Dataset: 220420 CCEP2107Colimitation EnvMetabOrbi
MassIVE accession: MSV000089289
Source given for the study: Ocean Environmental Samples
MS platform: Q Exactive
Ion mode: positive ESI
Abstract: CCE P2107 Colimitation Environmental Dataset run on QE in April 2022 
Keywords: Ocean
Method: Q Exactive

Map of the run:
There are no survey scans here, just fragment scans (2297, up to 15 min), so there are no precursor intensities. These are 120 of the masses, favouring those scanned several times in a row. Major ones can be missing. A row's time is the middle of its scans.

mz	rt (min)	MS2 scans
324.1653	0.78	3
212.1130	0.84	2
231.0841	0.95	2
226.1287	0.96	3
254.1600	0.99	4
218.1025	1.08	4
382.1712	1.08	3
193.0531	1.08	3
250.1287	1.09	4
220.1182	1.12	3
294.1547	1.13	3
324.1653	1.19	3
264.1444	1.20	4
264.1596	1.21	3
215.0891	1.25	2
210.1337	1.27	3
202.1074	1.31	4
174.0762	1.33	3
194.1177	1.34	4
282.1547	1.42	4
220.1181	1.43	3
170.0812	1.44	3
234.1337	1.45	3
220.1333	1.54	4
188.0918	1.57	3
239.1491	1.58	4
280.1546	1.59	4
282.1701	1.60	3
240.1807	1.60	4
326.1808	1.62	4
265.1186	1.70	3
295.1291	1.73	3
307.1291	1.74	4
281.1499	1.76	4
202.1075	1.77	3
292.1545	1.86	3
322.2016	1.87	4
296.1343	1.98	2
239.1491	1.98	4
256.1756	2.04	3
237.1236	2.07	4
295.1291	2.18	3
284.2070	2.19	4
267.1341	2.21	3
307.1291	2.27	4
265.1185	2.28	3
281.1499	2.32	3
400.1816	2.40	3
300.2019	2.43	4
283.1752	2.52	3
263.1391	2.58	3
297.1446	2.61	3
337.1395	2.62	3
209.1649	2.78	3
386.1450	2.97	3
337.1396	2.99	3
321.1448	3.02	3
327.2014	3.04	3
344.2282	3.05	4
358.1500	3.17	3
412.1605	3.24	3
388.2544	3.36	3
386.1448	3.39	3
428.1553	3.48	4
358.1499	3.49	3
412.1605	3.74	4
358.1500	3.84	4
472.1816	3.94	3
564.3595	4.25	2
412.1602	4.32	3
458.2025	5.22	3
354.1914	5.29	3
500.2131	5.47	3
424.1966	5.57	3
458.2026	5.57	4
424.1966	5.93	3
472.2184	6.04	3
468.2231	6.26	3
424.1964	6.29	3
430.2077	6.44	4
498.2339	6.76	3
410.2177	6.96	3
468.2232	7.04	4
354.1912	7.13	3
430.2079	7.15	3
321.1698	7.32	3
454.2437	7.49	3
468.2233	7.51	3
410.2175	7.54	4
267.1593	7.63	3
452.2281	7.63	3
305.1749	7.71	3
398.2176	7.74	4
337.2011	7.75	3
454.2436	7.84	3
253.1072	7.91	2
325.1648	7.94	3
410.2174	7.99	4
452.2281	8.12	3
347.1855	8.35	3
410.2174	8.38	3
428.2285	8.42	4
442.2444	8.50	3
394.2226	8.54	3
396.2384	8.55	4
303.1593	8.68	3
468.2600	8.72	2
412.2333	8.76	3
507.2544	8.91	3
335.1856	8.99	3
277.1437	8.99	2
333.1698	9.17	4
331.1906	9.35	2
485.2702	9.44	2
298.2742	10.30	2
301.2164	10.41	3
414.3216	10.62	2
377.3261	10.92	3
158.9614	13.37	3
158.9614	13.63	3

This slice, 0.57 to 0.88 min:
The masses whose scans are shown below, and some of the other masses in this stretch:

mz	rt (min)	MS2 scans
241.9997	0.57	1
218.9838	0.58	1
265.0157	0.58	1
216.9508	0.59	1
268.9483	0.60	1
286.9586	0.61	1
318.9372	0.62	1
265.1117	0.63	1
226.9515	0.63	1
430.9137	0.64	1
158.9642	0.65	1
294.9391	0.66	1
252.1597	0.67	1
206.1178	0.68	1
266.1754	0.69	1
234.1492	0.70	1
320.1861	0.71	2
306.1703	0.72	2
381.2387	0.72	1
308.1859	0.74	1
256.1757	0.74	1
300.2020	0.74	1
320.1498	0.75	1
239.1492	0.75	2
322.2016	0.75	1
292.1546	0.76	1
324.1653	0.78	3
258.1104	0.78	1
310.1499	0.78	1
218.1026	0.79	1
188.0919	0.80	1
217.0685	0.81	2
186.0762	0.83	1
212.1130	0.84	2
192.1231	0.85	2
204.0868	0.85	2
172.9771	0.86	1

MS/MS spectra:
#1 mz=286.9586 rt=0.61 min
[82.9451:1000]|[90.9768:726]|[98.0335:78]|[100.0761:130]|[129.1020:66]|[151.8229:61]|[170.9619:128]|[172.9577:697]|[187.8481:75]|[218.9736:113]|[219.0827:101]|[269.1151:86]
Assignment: Likely inorganic or metal-containing ion. Estimated probability 0.80.

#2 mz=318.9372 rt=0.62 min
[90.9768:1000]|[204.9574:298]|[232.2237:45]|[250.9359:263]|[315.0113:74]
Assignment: Likely inorganic or metal-containing ion. Estimated probability 0.80.

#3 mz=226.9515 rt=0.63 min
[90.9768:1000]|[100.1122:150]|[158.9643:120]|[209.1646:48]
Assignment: Likely salt cluster ion. Estimated probability 0.80.

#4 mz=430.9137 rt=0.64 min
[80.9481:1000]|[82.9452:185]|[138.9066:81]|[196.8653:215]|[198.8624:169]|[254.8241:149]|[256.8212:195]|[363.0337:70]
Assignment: Likely salt cluster ion. Estimated probability 0.80.

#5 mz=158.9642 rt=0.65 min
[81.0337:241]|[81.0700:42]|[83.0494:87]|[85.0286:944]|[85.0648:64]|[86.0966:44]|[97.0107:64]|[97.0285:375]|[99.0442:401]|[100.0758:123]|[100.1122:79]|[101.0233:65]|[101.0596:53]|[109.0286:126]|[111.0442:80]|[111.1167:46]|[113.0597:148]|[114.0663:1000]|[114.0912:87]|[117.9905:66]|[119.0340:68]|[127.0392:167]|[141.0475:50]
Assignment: Likely salt cluster ion. This scan alone may not settle the call. Estimated probability 0.78.

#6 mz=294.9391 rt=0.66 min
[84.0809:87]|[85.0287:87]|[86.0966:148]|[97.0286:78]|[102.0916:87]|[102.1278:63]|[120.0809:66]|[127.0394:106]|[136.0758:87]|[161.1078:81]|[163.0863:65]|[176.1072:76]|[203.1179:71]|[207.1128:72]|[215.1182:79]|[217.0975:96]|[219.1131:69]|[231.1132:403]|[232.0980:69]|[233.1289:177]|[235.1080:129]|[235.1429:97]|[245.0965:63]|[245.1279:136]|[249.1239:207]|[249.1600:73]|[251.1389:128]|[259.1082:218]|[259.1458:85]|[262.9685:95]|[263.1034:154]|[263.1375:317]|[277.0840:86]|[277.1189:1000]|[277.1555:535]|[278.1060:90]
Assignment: Likely salt cluster ion. This scan alone may not settle the call. Estimated probability 0.78.

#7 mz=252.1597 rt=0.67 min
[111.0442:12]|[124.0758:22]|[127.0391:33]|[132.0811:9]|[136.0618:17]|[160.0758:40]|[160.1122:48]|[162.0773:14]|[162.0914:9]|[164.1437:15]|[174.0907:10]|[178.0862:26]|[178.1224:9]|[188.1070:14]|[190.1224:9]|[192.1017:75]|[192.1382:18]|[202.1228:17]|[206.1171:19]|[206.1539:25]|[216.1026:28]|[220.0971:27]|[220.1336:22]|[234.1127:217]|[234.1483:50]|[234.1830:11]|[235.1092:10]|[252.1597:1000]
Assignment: C14H22NO3+; most likely C14H21NO3 as [M+H]+. No structure assigned.

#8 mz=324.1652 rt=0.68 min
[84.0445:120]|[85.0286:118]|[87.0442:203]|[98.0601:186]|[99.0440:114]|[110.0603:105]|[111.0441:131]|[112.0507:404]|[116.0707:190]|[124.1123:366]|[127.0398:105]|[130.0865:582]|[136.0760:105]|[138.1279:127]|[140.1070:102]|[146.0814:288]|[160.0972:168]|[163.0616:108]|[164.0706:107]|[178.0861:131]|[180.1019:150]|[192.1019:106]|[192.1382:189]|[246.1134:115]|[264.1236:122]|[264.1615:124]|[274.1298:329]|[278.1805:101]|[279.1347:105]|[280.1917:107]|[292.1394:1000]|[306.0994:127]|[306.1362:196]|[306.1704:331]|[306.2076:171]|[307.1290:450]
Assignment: C13H26NO8+; most likely C13H25NO8 as [M+H]+. No structure assigned. This scan alone may not settle the call. Estimated probability 0.87.
Annotated peaks:
- 292.1394 C12H22NO7+ loss of CH4O
- 274.1298 C12H20NO6+
- 192.1382 C12H18NO+
- 192.1019 C11H14NO2+
- 180.1019 C10H14NO2+
- 178.0861 C10H12NO2+
- 164.0706 C9H10NO2+
- 160.0972 C7H14NO3+
- 146.0814 C6H12NO3+
- 140.1070 C8H14NO+
- 138.1279 C9H16N+
- 136.0760 C8H10NO+
- 130.0865 C6H12NO2+
- 127.0398 C6H7O3+
- 124.1123 C8H14N+
- 116.0707 C5H10NO2+
- 111.0441 C6H7O2+
- 110.0603 C6H8NO+
- 99.0440 C5H7O2+
- 98.0601 C5H8NO+
- 87.0442 C4H7O2+
- 85.0286 C4H5O2+
- 84.0445 C4H6NO+

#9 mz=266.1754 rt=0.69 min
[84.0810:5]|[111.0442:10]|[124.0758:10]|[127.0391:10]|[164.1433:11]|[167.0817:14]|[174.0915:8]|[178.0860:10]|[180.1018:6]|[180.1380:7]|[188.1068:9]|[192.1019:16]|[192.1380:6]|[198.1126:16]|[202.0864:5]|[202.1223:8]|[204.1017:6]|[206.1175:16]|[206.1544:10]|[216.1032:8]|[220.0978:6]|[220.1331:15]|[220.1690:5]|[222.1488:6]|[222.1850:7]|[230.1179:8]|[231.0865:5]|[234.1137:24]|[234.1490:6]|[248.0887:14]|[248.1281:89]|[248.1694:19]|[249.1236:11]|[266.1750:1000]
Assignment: Tentative composition C15H24NO3+.

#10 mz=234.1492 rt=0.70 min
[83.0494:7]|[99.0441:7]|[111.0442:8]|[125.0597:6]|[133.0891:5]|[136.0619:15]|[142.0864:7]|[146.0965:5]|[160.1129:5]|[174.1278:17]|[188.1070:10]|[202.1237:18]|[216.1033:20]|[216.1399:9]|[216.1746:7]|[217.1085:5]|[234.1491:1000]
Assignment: Appears at about the same time as scan 7, and together they fit one molecule, C14H21NO3, as [M+H]+ there and [M+H-H2O]+ here. That would make the ion C14H20NO2+.
Annotated peaks:
- 234.1491 C14H20NO2+ precursor
- 202.1237 C13H16NO+ loss of CH4O
- 188.1070 C12H14NO+ loss of C2H6O
- 174.1278 C12H16N+ loss of C2H4O2
- 160.1129 C11H14N+ loss of C3H6O2
- 146.0965 C10H12N+ loss of C4H8O2
- 142.0864 C7H12NO2+ loss of C7H8
- 133.0891 C9H11N+•
- 125.0597 C7H9O2+
- 111.0442 C6H7O2+
- 99.0441 C5H7O2+
- 83.0494 C5H7O+

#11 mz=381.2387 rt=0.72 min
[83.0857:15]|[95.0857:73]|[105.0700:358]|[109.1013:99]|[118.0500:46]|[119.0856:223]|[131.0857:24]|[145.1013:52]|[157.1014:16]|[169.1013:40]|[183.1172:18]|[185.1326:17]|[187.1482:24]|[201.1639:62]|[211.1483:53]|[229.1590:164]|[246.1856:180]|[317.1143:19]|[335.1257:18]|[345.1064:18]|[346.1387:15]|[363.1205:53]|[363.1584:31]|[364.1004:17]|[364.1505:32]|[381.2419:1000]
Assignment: Small ions: 169.1013 C13H13+, 145.1013 C11H13+, 131.0857 C10H11+, 119.0856 C9H11+, 118.0500 C4H8NO3+, 109.1013 C8H13+, 105.0700 C8H9+, 95.0857 C7H11+. Formula candidates: C20H33N2O5+, score 0.45.

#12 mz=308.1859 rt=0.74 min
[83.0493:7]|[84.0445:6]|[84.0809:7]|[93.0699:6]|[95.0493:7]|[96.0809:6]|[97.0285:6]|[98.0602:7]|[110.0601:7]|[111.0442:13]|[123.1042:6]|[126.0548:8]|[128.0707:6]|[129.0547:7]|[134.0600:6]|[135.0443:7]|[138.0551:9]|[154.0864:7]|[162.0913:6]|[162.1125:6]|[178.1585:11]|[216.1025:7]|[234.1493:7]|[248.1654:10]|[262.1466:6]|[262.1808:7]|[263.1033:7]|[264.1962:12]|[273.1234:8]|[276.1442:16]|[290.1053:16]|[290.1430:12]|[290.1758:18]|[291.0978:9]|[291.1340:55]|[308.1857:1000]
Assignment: Tentative composition C17H26NO4+. Estimated probability 0.57.
Annotated peaks:
- 308.1857 C17H26NO4+ precursor
- 290.1758 C17H24NO3+ loss of H2O
- 264.1962 C16H26NO2+ loss of CO2
- 262.1808 C16H24NO2+ loss of CH2O2
- 248.1654 C15H22NO2+ loss of C2H4O2
- 234.1493 C14H20NO2+ loss of C3H6O2
- 178.1585 C12H20N+
- 162.1125 C7H16NO3+
- 162.0913 C10H12NO+
- 154.0864 C8H12NO2+
- 138.0551 C7H8NO2+
- 135.0443 C8H7O2+
- 134.0600 C8H8NO+
- 129.0547 C6H9O3+
- 128.0707 C6H10NO2+
- 126.0548 C6H8NO2+
- 111.0442 C6H7O2+
- 110.0601 C6H8NO+
- 98.0602 C5H8NO+
- 97.0285 C5H5O2+
- 96.0809 C6H10N+
- 95.0493 C6H7O+
- 93.0699 C7H9+
- 84.0809 C5H10N+
- 84.0445 C4H6NO+
- 83.0493 C5H7O+

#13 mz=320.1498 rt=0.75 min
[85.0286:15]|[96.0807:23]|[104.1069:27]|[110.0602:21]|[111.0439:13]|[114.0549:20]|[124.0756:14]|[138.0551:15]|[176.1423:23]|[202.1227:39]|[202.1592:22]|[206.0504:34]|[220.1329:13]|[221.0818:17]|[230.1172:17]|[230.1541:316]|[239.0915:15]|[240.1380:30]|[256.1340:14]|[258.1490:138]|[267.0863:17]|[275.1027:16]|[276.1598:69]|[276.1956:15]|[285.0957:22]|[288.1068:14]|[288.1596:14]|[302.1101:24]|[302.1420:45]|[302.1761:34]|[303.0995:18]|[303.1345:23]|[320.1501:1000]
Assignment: Tentative composition C17H22NO5+. The call may need more than this one scan. Estimated probability 0.53.
Annotated peaks:
- 320.1501 C17H22NO5+ precursor
- 276.1598 C16H22NO3+ loss of CO2
- 258.1490 C16H20NO2+ loss of CH2O3
- 256.1340 C16H18NO2+ loss of CH2O2 + H2O
- 240.1380 C16H18NO+ loss of CH4O4
- 239.0915 C12H15O5+ loss of C5H7N
- 230.1541 C15H20NO+ loss of C2H2O4
- 230.1172 C14H16NO2+ loss of C3H6O3
- 221.0818 C12H13O4+ loss of C5H9NO
- 220.1329 C13H18NO2+
- 202.1592 C14H20N+
- 202.1227 C13H16NO+
- 138.0551 C7H8NO2+
- 124.0756 C7H10NO+
- 114.0549 C5H8NO2+
- 111.0439 C6H7O2+
- 110.0602 C6H8NO+
- 104.1069 C5H14NO+
- 96.0807 C6H10N+
- 85.0286 C4H5O2+

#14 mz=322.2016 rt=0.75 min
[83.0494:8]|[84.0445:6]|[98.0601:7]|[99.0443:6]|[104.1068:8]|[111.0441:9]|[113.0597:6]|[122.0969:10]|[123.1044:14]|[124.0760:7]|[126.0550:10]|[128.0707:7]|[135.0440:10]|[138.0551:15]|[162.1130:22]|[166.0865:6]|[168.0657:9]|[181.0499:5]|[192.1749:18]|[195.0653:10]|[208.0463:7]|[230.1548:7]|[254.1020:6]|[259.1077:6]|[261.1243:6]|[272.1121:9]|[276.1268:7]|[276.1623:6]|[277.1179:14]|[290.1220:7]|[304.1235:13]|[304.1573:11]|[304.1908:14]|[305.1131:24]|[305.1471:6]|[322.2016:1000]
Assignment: Tentative composition C18H28NO4+. Estimated probability 0.58.
Annotated peaks:
- 322.2016 C18H28NO4+ precursor
- 304.1908 C18H26NO3+ loss of H2O
- 230.1548 C15H20NO+ loss of C3H8O3
- 195.0653 C10H11O4+
- 192.1749 C13H22N+
- 181.0499 C9H9O4+
- 168.0657 C8H10NO3+
- 166.0865 C9H12NO2+
- 162.1130 C7H16NO3+
- 138.0551 C7H8NO2+
- 135.0440 C8H7O2+
- 128.0707 C6H10NO2+
- 126.0550 C6H8NO2+
- 124.0760 C7H10NO+
- 122.0969 C8H12N+
- 113.0597 C6H9O2+
- 111.0441 C6H7O2+
- 104.1068 C5H14NO+
- 99.0443 C5H7O2+
- 98.0601 C5H8NO+
- 84.0445 C4H6NO+
- 83.0494 C5H7O+

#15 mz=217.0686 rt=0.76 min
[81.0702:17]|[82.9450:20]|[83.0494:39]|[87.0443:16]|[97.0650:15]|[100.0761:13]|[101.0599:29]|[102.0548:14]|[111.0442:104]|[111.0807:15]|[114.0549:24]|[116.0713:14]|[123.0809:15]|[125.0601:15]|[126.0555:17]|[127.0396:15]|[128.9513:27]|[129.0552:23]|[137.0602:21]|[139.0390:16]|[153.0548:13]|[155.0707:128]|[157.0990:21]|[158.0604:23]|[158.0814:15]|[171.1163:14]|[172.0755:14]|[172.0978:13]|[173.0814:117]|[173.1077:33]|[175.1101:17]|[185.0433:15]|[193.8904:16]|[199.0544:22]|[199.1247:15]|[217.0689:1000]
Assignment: C7H14NaO6+; most likely C7H14O6 as [M+Na]+. No structure assigned.

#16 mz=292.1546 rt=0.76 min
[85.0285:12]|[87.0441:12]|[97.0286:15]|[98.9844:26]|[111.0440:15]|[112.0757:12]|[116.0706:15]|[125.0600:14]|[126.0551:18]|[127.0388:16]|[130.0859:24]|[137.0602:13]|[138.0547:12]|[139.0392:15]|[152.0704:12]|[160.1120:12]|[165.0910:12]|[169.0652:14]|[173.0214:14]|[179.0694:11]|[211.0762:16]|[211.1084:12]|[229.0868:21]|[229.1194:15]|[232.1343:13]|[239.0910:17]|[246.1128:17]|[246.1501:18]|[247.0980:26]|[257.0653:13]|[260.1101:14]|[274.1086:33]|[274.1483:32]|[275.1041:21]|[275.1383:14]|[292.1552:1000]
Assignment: Tentative composition C16H22NO4+. Estimated probability 0.81.
Annotated peaks:
- 292.1552 C16H22NO4+ precursor
- 246.1501 C15H20NO2+ loss of CH2O2
- 246.1128 C14H16NO3+ loss of C2H6O
- 232.1343 C14H18NO2+ loss of C2H4O2
- 229.0868 C14H13O3+
- 211.0762 C14H11O2+
- 165.0910 C10H13O2+
- 160.1120 C11H14N+
- 152.0704 C8H10NO2+
- 139.0392 C7H7O3+
- 138.0547 C7H8NO2+
- 137.0602 C8H9O2+
- 130.0859 C6H12NO2+
- 127.0388 C6H7O3+
- 126.0551 C6H8NO2+
- 125.0600 C7H9O2+
- 116.0706 C5H10NO2+
- 112.0757 C6H10NO+
- 111.0440 C6H7O2+
- 97.0286 C5H5O2+
- 87.0441 C4H7O2+
- 85.0285 C4H5O2+

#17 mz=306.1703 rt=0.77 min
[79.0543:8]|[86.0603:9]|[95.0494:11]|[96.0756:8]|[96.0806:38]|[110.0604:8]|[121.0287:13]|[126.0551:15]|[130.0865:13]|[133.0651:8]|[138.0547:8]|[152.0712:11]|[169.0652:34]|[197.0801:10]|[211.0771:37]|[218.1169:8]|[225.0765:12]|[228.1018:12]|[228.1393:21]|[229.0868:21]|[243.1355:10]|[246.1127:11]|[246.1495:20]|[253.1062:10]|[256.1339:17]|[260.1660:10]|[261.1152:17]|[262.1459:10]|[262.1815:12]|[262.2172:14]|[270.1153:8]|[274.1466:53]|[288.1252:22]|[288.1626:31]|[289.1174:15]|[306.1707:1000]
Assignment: Tentative composition C17H24NO4+.

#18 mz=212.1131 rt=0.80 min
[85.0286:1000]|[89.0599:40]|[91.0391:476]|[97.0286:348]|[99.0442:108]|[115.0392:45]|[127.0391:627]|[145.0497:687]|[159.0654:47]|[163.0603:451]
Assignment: Comes out with scan 15, and the two masses fit one molecule, C7H14O6, as [M+Na]+ there and [M+NH4]+ here. Tentatively Methyl beta-galactoside, COC1OC(CO)C(O)C(O)C1O or a related isomer (C7H14O6, [M+NH4]+). Estimated probability 0.51.
Annotated peaks:
- 163.0603 C6H11O5+
- 159.0654 C7H11O4+ loss of 2 H2O + NH3
- 145.0497 C6H9O4+
- 127.0391 C6H7O3+
- 115.0392 C5H7O3+
- 99.0442 C5H7O2+
- 97.0286 C5H5O2+
- 91.0391 C3H7O3+
- 89.0599 C4H9O2+
- 85.0286 C4H5O2+

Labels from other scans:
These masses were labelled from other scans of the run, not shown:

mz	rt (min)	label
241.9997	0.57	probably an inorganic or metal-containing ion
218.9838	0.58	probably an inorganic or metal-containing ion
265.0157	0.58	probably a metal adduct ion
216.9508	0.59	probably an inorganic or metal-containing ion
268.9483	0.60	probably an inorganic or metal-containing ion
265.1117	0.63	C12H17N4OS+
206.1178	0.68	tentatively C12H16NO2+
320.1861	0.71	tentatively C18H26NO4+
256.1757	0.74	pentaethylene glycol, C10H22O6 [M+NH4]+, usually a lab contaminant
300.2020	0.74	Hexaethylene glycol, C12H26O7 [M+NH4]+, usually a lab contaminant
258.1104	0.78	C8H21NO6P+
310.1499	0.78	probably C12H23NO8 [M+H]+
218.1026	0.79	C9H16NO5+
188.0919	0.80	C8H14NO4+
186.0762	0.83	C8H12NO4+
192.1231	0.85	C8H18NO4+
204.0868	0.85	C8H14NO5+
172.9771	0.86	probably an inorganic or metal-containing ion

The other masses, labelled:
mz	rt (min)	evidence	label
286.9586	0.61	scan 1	probably an inorganic or metal-containing ion
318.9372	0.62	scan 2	probably an inorganic or metal-containing ion
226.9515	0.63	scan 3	probably a salt cluster ion
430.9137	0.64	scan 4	probably a salt cluster ion
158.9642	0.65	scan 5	probably a salt cluster ion
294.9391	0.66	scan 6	probably a salt cluster ion
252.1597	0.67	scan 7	probably C14H21NO3 [M+H]+
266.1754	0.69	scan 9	tentatively C15H24NO3+
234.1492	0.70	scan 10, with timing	probably [M+H-H2O]+ of the molecule that gives 252.1597 (C14H21NO3)
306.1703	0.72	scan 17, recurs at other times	tentatively C17H24NO4+ (perhaps background, or a peak's tail)
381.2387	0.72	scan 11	unknown
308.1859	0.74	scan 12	tentatively C17H26NO4+
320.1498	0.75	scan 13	tentatively C17H22NO5+
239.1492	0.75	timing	probably [M+H]+ of the molecule that gives 256.1757 (pentaethylene glycol), usually a lab contaminant
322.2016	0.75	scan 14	tentatively C18H28NO4+
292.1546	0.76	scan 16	tentatively C16H22NO4+
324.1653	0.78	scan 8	probably C13H25NO8 [M+H]+
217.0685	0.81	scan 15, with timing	probably [M+Na]+ of the molecule that gives 212.1130 (tentatively Methyl beta-galactoside or an isomer)
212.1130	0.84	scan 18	tentatively Methyl beta-galactoside or an isomer, C7H14O6 [M+NH4]+

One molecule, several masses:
- At 0.67 min, 2 masses probably come from one molecule, C14H21NO3: 252.1597 [M+H]+ and 234.1492 [M+H-H2O]+.
- At 0.74 min, 2 masses probably come from one molecule, pentaethylene glycol (C10H22O6), usually a lab contaminant: 256.1757 [M+NH4]+ and 239.1492 [M+H]+.
- At 0.84 min, 2 masses probably come from one molecule, tentatively Methyl beta-galactoside or an isomer (C7H14O6): 212.1130 [M+NH4]+ and 217.0685 [M+Na]+.